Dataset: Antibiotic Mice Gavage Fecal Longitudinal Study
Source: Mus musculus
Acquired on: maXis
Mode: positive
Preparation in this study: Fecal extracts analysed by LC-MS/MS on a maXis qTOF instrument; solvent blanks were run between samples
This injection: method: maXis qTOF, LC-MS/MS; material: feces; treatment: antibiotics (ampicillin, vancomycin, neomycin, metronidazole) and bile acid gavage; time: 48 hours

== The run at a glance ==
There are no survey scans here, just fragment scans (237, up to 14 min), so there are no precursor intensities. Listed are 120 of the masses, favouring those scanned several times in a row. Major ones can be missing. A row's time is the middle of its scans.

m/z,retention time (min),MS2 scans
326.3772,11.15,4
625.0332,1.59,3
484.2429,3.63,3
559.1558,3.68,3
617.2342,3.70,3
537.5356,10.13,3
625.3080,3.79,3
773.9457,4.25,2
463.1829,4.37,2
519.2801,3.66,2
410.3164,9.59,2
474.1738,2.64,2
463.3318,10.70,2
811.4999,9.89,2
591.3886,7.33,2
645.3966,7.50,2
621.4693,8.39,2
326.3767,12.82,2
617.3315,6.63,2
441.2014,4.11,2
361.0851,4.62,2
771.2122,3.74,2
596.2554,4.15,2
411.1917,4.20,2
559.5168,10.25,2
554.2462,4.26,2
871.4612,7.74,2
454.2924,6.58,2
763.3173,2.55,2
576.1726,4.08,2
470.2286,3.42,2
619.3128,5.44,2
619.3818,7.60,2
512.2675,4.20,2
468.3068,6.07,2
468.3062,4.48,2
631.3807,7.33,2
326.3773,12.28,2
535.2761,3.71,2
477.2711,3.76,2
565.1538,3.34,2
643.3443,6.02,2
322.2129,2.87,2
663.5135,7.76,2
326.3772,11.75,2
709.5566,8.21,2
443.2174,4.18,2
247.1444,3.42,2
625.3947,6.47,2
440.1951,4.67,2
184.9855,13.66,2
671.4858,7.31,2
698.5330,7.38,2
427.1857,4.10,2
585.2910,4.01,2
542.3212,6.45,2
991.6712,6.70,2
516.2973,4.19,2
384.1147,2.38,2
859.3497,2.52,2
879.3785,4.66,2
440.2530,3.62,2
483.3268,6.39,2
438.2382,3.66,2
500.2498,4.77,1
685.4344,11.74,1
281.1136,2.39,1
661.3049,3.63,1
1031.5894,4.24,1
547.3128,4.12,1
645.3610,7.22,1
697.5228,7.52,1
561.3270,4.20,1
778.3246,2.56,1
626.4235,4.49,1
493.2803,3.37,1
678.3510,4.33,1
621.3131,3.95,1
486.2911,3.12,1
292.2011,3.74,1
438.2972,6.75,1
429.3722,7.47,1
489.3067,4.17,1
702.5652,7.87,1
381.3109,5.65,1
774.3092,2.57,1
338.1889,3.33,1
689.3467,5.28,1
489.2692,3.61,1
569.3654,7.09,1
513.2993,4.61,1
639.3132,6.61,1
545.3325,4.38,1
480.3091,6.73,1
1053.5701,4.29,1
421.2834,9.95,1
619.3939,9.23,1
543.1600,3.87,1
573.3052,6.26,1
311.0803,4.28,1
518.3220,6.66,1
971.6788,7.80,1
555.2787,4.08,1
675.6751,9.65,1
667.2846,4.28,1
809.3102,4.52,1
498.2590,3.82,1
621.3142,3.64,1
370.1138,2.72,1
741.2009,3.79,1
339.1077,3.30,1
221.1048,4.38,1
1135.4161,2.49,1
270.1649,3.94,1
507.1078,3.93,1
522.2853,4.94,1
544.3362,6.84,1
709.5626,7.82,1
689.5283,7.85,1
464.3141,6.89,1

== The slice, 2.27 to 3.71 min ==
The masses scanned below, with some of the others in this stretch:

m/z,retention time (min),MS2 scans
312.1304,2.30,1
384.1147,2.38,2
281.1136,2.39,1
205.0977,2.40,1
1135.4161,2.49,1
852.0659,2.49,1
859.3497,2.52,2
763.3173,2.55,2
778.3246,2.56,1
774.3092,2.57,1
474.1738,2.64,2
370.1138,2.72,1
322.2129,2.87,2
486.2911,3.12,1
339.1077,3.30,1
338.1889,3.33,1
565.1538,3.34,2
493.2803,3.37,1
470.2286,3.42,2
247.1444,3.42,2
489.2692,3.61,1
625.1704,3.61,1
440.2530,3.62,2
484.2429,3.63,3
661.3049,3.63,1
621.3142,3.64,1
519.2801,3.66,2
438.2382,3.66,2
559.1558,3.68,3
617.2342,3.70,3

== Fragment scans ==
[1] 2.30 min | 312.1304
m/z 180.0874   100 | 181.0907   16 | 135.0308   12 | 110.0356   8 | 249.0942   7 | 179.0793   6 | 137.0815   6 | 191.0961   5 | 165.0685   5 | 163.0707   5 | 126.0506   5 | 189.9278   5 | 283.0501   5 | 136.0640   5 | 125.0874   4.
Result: Likely N2,N2-Dimethylguanosine, CN(C)c1nc2c(ncn2C2OC(CO)C(O)C2O)c(=O)[nH]1 (C12H17N5O5, [M+H]+). Likely class: Purine nucleosides.
Peak assignments: 163.0707 C5H11N2O4+; 180.0874 C7H10N5O+ from *n1cnc2c(=O)[nH]c(N(C)C)nc21
Candidates for C12H17N5O5 [M+H]+, with the chance of each: N2,N2-Dimethylguanosine, CN(C)c1nc2c(ncn2C2OC(CO)C(O)C2O)c(=O)[nH]1: 0.85; none of these: 0.15

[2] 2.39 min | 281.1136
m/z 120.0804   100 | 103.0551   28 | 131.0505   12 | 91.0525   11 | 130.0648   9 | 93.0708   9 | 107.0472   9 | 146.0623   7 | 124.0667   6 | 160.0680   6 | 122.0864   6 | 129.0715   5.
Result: Ion C13H17N2O5+, likely [M+H]+ of C13H16N2O5; structure open. Likely class: Carboxylic acids and derivatives. This scan alone may not settle the call.
Peak assignments: 103.0551 C8H7+; 120.0804 C8H10N+; 130.0648 C9H8N+
Candidates for C13H16N2O5 [M+H]+, with the chance of each: H-phe-asp-oh, NC(Cc1ccccc1)C(=O)NC(CC(=O)O)C(=O)O: 0.39; Asp-Phe, NC(CC(=O)O)C(=O)NC(Cc1ccccc1)C(=O)O: 0.07; none of these: 0.54

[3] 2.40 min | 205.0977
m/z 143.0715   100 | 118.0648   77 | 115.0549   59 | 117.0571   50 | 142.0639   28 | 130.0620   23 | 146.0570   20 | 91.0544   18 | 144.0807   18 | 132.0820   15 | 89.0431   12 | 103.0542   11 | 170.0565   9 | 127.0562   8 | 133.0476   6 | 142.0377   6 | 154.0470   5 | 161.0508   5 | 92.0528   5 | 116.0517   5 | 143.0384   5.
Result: Ion C11H13N2O2+, likely [M+H]+ of C11H12N2O2; structure open. Likely class: Indoles and derivatives.
Peak assignments: 91.0544 C7H7+; 103.0542 C8H7+; 115.0549 C9H7+ (loss of C2H6N2O2); 117.0571 C8H7N+•; 118.0648 C8H8N+ (loss of C3H5NO2); 142.0639 C10H8N+ (loss of CH5NO2); 144.0807 C10H10N+ (loss of CH3NO2)
Candidates for C11H12N2O2 [M+H]+, with the chance of each: Tryptophan, NC(Cc1c[nH]c2ccccc12)C(=O)O: 0.16; none of these: 0.84

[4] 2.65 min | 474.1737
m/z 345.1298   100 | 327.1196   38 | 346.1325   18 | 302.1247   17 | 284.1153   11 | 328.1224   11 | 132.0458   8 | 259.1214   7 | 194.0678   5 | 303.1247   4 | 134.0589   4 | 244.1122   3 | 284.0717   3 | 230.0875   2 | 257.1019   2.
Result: Likely Folinic acid, Nc1nc(=O)c2c([nH]1)NCC(CNc1ccc(C(=O)NC(CCC(=O)O)C(=O)O)cc1)N2C=O (C20H23N7O7, [M+H]+). Likely class: Carboxylic acids and derivatives.
Peak assignments: 194.0678 C7H8N5O2+ from *C1CNc2[nH]c(N)nc(=O)c2N1C=O; 303.1247 C18H15N4O+; 345.1298 C15H17N6O4+
Candidates for C20H23N7O7 [M+H]+, with the chance of each: Folinic acid, Nc1nc(=O)c2c([nH]1)NCC(CNc1ccc(C(=O)NC(CCC(=O)O)C(=O)O)cc1)N2C=O: 0.74; CN1C(=O)c2nc(N)nc(=O)n2CC1CNc1ccc(C(=O)NC(CCC(=O)O)C(=O)O)cc1: 0.05; 10-Formyltetrahydrofolate, Nc1nc2c(c(=O)[nH]1)NC(CN(C=O)c1ccc(C(=O)NC(CCC(=O)O)C(=O)O)cc1)CN2: 0.03; none of these: 0.18

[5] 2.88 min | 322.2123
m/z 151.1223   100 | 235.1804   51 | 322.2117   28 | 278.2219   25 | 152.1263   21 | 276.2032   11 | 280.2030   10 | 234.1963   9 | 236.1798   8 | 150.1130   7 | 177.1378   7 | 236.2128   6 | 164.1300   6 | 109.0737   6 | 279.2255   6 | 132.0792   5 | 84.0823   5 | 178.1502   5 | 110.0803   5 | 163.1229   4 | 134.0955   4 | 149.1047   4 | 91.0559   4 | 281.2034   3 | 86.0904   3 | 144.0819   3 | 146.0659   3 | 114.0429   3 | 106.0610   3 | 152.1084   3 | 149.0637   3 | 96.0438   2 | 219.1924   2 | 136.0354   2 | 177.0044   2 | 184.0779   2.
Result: Precursor loses C2H2O to 280.2030, CO2 to 278.2219. Candidate ion formulas, none certain: C17H28N3O3+ 0.82. Top candidate: [M+H]+ of C17H27N3O3. If C17H28N3O3+: assigned ions: 278.2219 C16H28N3O+, 235.1804 C14H23N2O+, 234.1963 C14H24N3+, 177.1378 C11H17N2+, 163.1229 C10H15N2+, 151.1223 C9H15N2+, 150.1130 C6H16NO3+.

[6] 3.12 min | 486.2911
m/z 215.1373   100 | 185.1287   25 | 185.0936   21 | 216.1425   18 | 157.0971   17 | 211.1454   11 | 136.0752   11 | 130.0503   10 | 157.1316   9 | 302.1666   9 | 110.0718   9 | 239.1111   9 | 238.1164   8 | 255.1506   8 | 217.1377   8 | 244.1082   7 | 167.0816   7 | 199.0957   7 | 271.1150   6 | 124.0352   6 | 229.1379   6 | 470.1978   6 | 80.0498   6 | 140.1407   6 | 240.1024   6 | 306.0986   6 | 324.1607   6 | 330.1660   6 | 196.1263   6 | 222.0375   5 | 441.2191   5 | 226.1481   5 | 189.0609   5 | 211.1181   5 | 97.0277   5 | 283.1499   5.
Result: Ion C22H40N5O7+, likely [M+H]+ of C22H39N5O7; structure open. Likely class: Polypeptides. This scan alone may not settle the call.
Peak assignments: 80.0498 C5H6N+; 97.0277 C5H5O2+; 110.0718 C5H8N3+; 130.0503 C5H8NO3+; 136.0752 C8H10NO+; 157.0971 C7H13N2O2+; 167.0816 C8H11N2O2+; 185.0936 C11H11N3+•; 185.1287 C9H17N2O2+; 189.0609 C5H9N4O4+; 199.0957 C10H15O4+; 239.1111 C9H19O7+; 240.1024 C15H14NO2+; 244.1082 C13H14N3O2+; 283.1499 C10H23N2O7+; 302.1666 C8H24N5O7+; 324.1607 C20H22NO3+; 330.1660 C14H24N3O6+
Candidates for C22H39N5O7 [M+H]+, with the chance of each: CC(C)CC(N)C(=O)NC(C)C(=O)NC(CO)C(=O)N1CCCC1C(=O)NC(C(=O)O)C(C)C (in silico): 0.07; CC(C)CC(NC(=O)C(C)N)C(=O)NC(CO)C(=O)N1CCCC1C(=O)NC(C(=O)O)C(C)C (in silico): 0.03; none of these: 0.90

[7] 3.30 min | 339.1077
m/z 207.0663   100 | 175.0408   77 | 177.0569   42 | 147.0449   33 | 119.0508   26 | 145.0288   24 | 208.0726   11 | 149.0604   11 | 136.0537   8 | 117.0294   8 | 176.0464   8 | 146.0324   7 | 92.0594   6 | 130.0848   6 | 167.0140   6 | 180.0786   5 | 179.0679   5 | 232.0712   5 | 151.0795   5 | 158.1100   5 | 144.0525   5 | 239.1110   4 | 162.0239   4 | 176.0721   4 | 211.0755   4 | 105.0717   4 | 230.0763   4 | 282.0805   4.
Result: Tentative composition C16H19O8+. This scan alone may not settle the call.

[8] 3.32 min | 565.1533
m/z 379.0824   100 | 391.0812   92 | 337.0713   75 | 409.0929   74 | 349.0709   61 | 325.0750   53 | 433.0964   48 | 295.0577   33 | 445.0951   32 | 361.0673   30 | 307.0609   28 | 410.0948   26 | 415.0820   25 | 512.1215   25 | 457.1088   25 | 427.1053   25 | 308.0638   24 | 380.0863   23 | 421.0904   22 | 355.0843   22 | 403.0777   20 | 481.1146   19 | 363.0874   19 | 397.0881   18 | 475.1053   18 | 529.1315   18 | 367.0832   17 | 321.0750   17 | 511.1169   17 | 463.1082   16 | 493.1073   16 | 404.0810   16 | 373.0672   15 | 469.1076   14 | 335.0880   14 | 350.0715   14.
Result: Ion formula C26H29O14+; adduct and structure open.

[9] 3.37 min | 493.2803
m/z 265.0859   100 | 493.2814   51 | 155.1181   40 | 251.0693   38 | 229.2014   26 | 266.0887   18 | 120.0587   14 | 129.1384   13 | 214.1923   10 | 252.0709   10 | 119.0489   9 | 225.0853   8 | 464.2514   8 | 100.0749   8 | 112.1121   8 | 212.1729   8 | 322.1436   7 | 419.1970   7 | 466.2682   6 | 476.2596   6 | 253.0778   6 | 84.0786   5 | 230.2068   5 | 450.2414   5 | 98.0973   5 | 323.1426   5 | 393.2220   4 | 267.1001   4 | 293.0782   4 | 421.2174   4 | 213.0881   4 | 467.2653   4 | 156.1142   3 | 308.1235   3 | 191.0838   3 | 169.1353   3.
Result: Ion C28H37N4O4+, likely [M+H]+ of C28H36N4O4; structure open.
Peak assignments: 98.0973 C6H12N+; 100.0749 C5H10NO+; 112.1121 C7H14N+; 119.0489 C8H7O+; 129.1384 C7H17N2+; 155.1181 C8H15N2O+; 225.0853 C10H13N2O4+; 229.2014 C11H25N4O+; 251.0693 C16H11O3+; 265.0859 C17H13O3+; 267.1001 C17H15O3+; 322.1436 C20H20NO3+; 419.1970 C25H27N2O4+ (loss of C3H10N2); 464.2514 C27H34N3O4+ (loss of CH3N); 466.2682 C27H36N3O4+ (loss of HCN); 493.2814 C28H37N4O4+ (precursor)
Candidates for C28H36N4O4 [M+H]+, with the chance of each: O=C1C2c3cc(ccc3OC2c2ccc(O)cc2)C2CC(O)=NCCCN1CCCCNCCCN2: 0.27; O=C1CC2NCCCNCCCCN(CCCN1)C(=O)C=Cc1ccc(O)c(c1)Oc1ccc2cc1: 0.15; O=C1CC2NCCCNCCCCN(CCCN1)C(=O)C1c3c(cccc32)OC1c1ccc(O)cc1: 0.14; none of these: 0.44

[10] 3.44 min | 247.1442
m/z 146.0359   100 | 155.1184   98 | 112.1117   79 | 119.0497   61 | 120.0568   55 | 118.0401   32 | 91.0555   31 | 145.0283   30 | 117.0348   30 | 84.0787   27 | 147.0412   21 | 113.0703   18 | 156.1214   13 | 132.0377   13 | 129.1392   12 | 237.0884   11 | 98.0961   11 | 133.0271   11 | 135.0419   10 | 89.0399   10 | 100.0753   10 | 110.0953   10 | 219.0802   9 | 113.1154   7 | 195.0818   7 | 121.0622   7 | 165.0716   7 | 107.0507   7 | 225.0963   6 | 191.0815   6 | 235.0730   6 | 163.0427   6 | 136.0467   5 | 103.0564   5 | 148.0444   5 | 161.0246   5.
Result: Candidate ion formulas, none certain: C14H19N2O2+ 0.76. If C14H19N2O2+: fragments: 191.0815 C10H11N2O2+, 155.1184 C8H15N2O+, 145.0283 C9H5O2+, 119.0497 C8H7O+, 113.0703 C5H9N2O+, 112.1117 C7H14N+, 110.0953 C7H12N+, 100.0753 C5H10NO+, 98.0961 C6H12N+.

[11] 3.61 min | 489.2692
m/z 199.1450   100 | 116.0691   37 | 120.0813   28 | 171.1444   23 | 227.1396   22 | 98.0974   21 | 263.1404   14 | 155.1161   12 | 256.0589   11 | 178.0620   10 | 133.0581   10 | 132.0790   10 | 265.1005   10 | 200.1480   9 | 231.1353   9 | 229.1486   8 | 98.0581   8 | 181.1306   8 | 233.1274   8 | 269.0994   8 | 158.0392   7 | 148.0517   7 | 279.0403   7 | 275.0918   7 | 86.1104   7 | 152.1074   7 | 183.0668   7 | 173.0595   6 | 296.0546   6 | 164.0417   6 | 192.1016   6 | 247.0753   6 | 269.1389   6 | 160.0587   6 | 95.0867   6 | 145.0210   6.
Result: Ion C25H37N4O6+, likely [M+H]+ of C25H36N4O6; structure open. This scan alone may not settle the call.
Peak assignments: 120.0813 C8H10N+; 152.1074 C9H14NO+; 173.0595 C11H9O2+; 178.0620 C10H10O3+•; 183.0668 C10H7N4+; 192.1016 C11H14NO2+; 199.1450 C10H19N2O2+; 227.1396 C11H19N2O3+; 233.1274 C13H17N2O2+; 247.0753 C17H11O2+; 263.1404 C17H17N3+•; 265.1005 C21H13+; 275.0918 C15H15O5+

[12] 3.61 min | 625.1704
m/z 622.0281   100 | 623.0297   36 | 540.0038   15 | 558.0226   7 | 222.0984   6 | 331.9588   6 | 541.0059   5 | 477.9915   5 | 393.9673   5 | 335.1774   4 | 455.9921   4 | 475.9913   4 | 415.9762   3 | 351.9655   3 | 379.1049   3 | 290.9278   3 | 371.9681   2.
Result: Ion formula C28H33O16+; adduct and structure open. Much of the strong signal is not assigned to this ion.

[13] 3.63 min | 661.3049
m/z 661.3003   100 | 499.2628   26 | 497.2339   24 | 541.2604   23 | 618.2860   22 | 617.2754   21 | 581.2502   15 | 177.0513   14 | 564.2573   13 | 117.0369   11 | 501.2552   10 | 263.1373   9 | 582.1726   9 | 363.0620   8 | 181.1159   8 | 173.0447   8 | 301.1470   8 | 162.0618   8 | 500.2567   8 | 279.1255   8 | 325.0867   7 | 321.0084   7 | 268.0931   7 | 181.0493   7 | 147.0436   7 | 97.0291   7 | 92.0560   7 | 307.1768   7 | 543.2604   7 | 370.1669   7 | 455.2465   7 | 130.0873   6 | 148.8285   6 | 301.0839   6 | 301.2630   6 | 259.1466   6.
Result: Ion C30H46N4NaO11+, likely [M+Na]+ of C30H46N4O11; structure open. This ion alone may not settle the call.
Peak assignments: 97.0291 C5H5O2+; 147.0436 C9H7O2+; 181.0493 C9H9O4+; 279.1255 C7H20N4NaO6+; 301.2630 C20H33N2+; 543.2604 C22H40N4NaO10+; 617.2754 C28H42N4NaO10+ (loss of C2H4O); 661.3003 C30H46N4NaO11+ (precursor)

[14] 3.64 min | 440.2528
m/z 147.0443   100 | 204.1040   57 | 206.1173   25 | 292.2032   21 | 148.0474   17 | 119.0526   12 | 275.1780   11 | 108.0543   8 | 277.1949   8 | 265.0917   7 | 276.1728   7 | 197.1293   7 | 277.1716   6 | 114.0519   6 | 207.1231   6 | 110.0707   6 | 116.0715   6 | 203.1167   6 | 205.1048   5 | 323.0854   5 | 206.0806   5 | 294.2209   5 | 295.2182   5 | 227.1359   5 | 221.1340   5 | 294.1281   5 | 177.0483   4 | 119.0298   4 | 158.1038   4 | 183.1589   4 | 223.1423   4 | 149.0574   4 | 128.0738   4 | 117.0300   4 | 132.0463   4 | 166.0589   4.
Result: Ion C25H34N3O4+, likely [M+H]+ of C25H33N3O4; structure open.
Peak assignments: 110.0707 C5H8N3+; 147.0443 C9H7O2+; 197.1293 C10H17N2O2+; 203.1167 C12H15N2O+; 206.0806 C11H12NO3+; 206.1173 C12H16NO2+; 223.1423 C12H19N2O2+; 275.1780 C21H23+; 276.1728 C20H22N+; 277.1949 C21H25+; 294.1281 C22H16N+; 294.2209 C21H28N+; 295.2182 C20H27N2+
Candidates for C25H33N3O4 [M+H]+, with the chance of each: O=C(C=Cc1ccc(O)cc1)NCCCNCCCCNC(=O)CCc1ccc(O)cc1 (in silico): 0.10; O=C(C=Cc1ccc(O)cc1)NCCCCNCCCNC(=O)CCc1ccc(O)cc1 (in silico): 0.06; none of these: 0.84

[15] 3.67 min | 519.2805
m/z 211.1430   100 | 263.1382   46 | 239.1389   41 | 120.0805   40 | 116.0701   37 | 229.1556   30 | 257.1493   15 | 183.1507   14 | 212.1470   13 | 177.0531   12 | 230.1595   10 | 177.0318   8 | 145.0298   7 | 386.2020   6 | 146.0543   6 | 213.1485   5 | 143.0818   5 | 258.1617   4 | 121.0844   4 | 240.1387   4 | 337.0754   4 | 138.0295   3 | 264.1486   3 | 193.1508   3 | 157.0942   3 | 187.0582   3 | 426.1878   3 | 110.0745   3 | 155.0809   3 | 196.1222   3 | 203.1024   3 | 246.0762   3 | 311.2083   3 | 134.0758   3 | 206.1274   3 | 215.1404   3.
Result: Ion C26H39N4O7+, likely [M+H]+ of C26H38N4O7; structure open. Likely class: Carboxylic acids and derivatives.
Peak assignments: 116.0701 C5H10NO2+; 120.0805 C8H10N+; 143.0818 C6H11N2O2+; 177.0531 C8H7N3O2+•; 211.1430 C11H19N2O2+; 229.1556 C11H21N2O3+; 239.1389 C12H19N2O3+; 257.1493 C12H21N2O4+; 263.1382 C14H19N2O3+

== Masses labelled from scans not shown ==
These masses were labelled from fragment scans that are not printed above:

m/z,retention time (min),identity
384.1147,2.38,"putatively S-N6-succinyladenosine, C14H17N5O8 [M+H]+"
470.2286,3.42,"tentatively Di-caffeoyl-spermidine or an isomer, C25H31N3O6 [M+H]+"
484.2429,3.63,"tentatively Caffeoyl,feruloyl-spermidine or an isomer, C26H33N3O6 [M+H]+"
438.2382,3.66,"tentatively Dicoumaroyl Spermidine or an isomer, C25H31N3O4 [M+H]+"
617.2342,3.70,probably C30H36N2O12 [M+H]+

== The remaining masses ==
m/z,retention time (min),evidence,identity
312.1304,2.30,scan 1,"likely N2,N2-Dimethylguanosine, C12H17N5O5 [M+H]+"
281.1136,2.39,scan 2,probably C13H16N2O5 [M+H]+
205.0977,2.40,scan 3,probably C11H12N2O2 [M+H]+
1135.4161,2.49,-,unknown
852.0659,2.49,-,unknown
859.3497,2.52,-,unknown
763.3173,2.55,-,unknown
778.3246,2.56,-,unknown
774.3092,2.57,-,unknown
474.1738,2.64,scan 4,"likely Folinic acid, C20H23N7O7 [M+H]+"
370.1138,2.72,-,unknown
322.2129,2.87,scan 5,unknown
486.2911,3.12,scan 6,probably C22H39N5O7 [M+H]+
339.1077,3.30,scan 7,tentatively C16H19O8+
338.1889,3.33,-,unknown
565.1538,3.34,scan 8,probably C26H29O14+
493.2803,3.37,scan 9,probably C28H36N4O4 [M+H]+
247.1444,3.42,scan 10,unknown
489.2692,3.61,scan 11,probably C25H36N4O6 [M+H]+
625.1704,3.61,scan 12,probably C28H33O16+ (the spectrum may be mixed)
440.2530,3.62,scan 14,probably C25H33N3O4 [M+H]+
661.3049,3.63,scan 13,probably C30H46N4O11 [M+Na]+
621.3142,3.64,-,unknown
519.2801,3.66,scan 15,probably C26H38N4O7 [M+H]+
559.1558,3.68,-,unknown